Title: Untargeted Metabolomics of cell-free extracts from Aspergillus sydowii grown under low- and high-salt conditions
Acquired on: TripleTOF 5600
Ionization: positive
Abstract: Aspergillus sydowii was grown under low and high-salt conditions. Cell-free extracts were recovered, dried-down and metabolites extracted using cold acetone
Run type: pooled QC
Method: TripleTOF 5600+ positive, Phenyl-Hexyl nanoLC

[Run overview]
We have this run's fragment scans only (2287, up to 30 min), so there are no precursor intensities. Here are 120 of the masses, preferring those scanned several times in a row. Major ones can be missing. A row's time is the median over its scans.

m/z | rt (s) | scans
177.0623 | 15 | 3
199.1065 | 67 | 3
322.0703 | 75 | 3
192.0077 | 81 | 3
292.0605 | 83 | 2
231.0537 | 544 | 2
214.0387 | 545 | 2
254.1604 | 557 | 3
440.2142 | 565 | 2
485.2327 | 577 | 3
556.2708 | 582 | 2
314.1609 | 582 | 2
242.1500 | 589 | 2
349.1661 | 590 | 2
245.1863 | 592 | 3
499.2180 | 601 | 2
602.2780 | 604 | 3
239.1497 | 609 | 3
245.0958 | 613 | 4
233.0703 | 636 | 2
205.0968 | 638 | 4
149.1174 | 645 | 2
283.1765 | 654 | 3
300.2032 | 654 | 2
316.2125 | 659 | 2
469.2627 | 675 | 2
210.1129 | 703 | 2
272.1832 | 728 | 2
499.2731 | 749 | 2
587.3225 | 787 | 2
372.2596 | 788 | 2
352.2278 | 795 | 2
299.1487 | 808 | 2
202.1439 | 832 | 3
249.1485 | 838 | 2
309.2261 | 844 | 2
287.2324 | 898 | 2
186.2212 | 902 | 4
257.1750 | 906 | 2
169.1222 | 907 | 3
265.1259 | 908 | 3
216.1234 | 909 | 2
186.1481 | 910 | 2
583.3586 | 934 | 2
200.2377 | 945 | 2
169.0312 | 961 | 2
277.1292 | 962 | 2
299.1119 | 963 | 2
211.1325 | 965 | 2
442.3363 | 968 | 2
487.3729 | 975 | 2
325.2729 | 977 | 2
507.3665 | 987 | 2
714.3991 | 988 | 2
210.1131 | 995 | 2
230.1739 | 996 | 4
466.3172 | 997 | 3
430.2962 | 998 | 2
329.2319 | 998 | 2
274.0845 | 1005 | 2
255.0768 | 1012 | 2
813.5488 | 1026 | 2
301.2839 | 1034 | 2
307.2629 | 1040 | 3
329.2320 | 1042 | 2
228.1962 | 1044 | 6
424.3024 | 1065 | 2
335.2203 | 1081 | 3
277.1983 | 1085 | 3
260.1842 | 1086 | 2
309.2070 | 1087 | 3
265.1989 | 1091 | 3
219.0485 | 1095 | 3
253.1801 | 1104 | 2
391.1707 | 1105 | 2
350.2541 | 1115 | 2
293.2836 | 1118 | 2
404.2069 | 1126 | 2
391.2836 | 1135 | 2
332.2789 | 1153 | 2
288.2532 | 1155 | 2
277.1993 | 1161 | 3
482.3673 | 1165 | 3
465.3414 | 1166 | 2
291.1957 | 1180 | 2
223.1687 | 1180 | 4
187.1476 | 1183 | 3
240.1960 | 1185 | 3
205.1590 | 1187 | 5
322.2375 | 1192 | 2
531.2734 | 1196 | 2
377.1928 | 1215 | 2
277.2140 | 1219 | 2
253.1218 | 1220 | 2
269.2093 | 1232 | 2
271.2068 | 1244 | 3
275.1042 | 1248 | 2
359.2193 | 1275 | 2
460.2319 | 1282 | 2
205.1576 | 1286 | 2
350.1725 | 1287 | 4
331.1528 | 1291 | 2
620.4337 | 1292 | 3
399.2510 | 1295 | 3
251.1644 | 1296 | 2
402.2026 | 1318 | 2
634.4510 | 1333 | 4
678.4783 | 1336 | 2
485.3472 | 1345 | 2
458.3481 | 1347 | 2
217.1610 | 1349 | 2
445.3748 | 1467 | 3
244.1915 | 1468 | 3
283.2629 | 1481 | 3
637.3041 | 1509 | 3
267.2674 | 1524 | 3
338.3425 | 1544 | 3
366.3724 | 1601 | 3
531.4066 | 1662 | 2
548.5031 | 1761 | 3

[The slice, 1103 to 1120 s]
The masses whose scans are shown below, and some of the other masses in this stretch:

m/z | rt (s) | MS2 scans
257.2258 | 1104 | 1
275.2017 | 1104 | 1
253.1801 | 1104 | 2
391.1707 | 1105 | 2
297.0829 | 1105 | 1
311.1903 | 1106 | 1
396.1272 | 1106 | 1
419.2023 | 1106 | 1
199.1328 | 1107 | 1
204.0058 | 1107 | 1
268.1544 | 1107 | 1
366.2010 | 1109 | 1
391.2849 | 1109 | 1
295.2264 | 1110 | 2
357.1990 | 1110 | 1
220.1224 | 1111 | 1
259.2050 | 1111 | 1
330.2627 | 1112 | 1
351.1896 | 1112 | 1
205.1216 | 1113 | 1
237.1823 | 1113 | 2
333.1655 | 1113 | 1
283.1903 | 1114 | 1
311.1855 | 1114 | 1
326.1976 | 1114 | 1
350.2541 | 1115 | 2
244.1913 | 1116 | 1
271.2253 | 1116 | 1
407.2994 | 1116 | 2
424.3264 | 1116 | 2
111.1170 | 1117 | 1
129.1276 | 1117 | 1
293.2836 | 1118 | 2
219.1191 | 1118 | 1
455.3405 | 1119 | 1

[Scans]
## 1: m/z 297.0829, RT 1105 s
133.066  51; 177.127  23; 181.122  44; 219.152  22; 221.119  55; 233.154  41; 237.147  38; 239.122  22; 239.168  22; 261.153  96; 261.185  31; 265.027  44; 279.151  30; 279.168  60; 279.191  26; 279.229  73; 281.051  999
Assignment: Likely siloxane background ion. Estimated probability 0.95.

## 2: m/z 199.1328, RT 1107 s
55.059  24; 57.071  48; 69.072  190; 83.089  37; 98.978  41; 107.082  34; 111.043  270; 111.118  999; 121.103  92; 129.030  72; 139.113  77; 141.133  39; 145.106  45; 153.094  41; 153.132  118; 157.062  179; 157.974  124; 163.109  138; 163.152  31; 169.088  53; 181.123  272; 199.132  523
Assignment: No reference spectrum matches. Tentative formulas, best first: C11H19O3+ 0.85. Assuming C11H19O3+: assigned ions: 181.123 C11H17O2+, 139.113 C9H15O+, 111.118 C8H15+, 111.043 C6H7O2+, 57.071 C4H9+. Losses from the precursor: H2O to 181.123.

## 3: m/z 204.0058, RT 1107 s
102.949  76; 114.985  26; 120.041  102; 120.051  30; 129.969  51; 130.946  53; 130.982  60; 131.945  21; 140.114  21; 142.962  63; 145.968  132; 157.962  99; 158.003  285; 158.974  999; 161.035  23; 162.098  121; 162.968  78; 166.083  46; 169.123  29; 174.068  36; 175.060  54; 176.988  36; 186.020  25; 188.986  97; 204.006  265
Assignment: Likely inorganic or metal-containing ion. Estimated probability 0.80.

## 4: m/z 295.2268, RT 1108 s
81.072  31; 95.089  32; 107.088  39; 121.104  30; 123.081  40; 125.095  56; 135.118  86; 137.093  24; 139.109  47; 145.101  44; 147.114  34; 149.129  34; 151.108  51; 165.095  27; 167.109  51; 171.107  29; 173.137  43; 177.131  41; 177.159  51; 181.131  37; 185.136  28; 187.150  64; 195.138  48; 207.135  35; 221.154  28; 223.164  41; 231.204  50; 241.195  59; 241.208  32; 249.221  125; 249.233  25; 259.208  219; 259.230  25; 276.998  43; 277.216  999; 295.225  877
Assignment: Fragment formulas: 277.216 C18H29O2+, 259.208 C18H27O+, 249.221 C17H29O+, 241.195 C18H25+, 135.118 C10H15+, 125.095 C8H13O+. The ion is C18H31O3+. Estimated probability 1.00.

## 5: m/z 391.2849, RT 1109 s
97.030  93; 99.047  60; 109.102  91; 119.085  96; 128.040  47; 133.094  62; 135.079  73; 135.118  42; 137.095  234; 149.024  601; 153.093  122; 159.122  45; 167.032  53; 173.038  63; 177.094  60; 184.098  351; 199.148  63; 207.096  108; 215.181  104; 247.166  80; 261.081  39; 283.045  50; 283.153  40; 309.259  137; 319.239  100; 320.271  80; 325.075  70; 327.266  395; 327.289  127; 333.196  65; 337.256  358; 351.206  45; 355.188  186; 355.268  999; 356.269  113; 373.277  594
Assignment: Assigned product ions: 373.277 C24H37O3+, 355.268 C24H35O2+, 327.266 C23H35O+, 149.024 C8H5O3+. The ion is C24H39O4+. Estimated probability 1.00.

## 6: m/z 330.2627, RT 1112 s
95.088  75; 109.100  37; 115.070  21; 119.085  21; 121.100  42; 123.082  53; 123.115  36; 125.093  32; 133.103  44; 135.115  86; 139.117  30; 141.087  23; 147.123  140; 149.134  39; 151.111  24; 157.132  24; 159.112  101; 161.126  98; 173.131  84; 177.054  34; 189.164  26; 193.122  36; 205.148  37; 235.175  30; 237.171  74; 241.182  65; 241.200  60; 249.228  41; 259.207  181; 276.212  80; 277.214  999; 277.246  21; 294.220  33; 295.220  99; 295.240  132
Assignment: Assigned ions: 259.207 C18H27O+, 241.182 C14H25O3+, 133.103 C10H13+, 123.082 C8H11O+, 121.100 C9H13+. Ion formula probably C18H36NO4+.

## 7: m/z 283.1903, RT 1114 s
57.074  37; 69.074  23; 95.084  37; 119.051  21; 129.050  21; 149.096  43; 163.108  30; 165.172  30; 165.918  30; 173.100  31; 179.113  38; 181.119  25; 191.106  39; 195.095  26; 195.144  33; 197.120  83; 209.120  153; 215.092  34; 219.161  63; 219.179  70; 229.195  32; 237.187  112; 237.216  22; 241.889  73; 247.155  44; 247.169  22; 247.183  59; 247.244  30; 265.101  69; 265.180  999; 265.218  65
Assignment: Assigned product ions: 265.180 C16H25O3+, 237.187 C15H25O2+, 219.161 C11H23O4+, 209.120 C12H17O3+, 149.096 C10H13O+. C16H27O4+; most likely C16H26O4 as [M+H]+. No structure assigned. Estimated probability 0.79.

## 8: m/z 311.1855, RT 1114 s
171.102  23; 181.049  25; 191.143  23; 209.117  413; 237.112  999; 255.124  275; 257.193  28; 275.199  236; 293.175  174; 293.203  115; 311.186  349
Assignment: C17H27O5+; most likely C17H26O5 as [M+H]+. No structure assigned. Estimated probability 0.80.

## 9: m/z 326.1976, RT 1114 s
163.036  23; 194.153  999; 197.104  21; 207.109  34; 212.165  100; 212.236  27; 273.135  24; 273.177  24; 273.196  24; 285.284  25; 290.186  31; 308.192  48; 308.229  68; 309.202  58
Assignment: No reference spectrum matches. Tentative formulas, best first: C17H28NO5+ 0.25.

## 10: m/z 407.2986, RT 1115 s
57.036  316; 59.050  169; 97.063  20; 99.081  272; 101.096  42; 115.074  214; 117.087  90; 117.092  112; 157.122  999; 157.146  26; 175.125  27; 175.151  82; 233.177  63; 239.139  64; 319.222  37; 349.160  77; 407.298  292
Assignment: Fragments: 233.177 C12H25O4+, 157.122 C9H17O2+, 117.092 C6H13O2+, 101.096 C6H13O+, 99.081 C6H11O+, 59.050 C3H7O+. C21H43O7+; most likely C21H42O7 as [M+H]+. No structure assigned. Estimated probability 0.92.
Possible structures (probability): C=CCOCC(C)OCC(C)OCC(C)OCC(C)OCC(C)OCC(C)O as [M+H]+ (45%) | PPG (7), CC(O)COC(C)COC(C)COC(C)COC(C)COC(C)COC(C)CO as [M+H-H2O]+ (15%) | C=CCOC(C)COC(C)COC(C)COC(C)COC(C)COC(C)CO as [M+H]+ (in silico) (4%) | not listed (36%)

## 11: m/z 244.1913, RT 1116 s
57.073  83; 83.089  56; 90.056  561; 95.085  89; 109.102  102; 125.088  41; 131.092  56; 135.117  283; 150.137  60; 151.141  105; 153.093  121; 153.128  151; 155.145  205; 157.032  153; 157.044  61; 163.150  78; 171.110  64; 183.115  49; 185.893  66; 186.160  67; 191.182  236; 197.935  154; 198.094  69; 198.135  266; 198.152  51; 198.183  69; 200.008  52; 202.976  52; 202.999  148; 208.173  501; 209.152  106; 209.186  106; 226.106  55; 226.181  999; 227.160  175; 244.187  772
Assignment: Fragment formulas: 226.181 C13H24NO2+, 90.056 C3H8NO2+. C13H26NO3+; most likely C13H25NO3 as [M+H]+. No structure assigned. Estimated probability 0.70.

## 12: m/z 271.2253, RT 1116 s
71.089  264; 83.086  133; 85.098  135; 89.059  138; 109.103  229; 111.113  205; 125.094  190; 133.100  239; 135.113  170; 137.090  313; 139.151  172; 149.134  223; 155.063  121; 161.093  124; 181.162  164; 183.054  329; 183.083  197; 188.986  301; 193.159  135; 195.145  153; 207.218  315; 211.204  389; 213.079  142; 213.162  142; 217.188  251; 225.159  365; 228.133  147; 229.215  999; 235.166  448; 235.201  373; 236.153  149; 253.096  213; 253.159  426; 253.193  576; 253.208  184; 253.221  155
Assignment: Ion formula probably C16H31O3+. This scan alone may not settle the call.

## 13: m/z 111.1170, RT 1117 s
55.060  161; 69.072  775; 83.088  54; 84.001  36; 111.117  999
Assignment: Ion formula probably C8H15+. This scan alone may not settle the call.

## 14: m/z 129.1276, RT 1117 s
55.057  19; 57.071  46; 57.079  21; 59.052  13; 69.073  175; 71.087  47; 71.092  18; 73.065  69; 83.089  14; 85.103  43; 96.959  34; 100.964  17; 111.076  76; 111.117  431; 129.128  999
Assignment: Peaks explained: 111.117 C8H15+, 73.065 C4H9O+. The ion is C8H17O+. Estimated probability 1.00.

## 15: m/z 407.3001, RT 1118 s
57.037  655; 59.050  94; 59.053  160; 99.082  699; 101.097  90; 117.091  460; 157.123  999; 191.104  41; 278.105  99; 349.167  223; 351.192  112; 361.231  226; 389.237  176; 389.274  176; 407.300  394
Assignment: The ion is C21H43O7+. This ion alone may not settle the call. Estimated probability 0.97.

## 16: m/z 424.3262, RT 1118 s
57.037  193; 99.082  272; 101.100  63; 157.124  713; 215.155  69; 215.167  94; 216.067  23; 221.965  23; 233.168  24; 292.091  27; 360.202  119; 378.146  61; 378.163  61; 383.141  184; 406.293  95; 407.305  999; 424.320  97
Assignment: Appears at about the same time as scan 10, and the two masses fit one molecule, C21H42O7, as [M+H]+ there and [M+NH4]+ here. Assigned ions: 407.305 C21H43O7+, 157.124 C9H17O2+, 99.082 C6H11O+. Tentatively C=CCOCC(C)OCC(C)OCC(C)OCC(C)OCC(C)OCC(C)O or a related isomer (C21H42O7, [M+NH4]+). Estimated probability 0.51.
Possible structures for C21H42O7 [M+NH4]+ (probability): C=CCOCC(C)OCC(C)OCC(C)OCC(C)OCC(C)OCC(C)O (39%) | not listed (61%)

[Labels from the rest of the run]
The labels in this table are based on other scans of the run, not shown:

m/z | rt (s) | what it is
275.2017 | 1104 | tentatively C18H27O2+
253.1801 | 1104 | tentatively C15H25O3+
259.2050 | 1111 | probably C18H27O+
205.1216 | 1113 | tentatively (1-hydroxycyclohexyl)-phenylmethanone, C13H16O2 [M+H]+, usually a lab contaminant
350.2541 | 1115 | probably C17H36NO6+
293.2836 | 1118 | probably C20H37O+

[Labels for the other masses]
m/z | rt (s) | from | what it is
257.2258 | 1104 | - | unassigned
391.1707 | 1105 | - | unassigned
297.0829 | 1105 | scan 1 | probably a siloxane background ion
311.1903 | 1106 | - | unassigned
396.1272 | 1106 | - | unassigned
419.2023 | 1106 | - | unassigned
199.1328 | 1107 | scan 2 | unassigned
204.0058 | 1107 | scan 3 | probably an inorganic or metal-containing ion
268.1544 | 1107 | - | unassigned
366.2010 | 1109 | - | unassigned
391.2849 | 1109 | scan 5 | C24H39O4+
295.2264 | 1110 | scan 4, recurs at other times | C18H31O3+ (perhaps background, or a peak's tail)
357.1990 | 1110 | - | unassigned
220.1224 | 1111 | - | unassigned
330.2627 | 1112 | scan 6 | tentatively C18H36NO4+
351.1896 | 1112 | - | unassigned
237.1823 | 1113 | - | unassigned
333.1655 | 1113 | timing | probably [M+Na]+ of the molecule that gives 311.1855 (C17H26O5)
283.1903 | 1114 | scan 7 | probably C16H26O4 [M+H]+
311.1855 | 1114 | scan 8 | probably C17H26O5 [M+H]+
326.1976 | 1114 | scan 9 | unassigned
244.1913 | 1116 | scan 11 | probably C13H25NO3 [M+H]+
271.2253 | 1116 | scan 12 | tentatively C16H31O3+
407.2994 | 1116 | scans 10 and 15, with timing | probably [M+H]+ of the molecule that gives 424.3264 (tentatively C=CCOCC(C)OCC(C)OCC(C)OCC(C)OCC(C)OCC(C)O or an isomer), usually a lab contaminant
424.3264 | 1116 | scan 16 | tentatively C=CCOCC(C)OCC(C)OCC(C)OCC(C)OCC(C)OCC(C)O or an isomer, C21H42O7 [M+NH4]+, usually a lab contaminant
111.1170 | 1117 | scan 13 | tentatively C8H15+
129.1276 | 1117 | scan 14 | C8H17O+
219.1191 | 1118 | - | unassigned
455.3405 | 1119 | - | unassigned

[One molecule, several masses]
- At 1114 s, 2 masses probably come from one molecule, C17H26O5: 311.1855 [M+H]+ and 333.1655 [M+Na]+.
- At 1116 s, 2 masses probably come from one molecule, tentatively C=CCOCC(C)OCC(C)OCC(C)OCC(C)OCC(C)OCC(C)O or an isomer (C21H42O7), usually a lab contaminant: 424.3264 [M+NH4]+ and 407.2994 [M+H]+.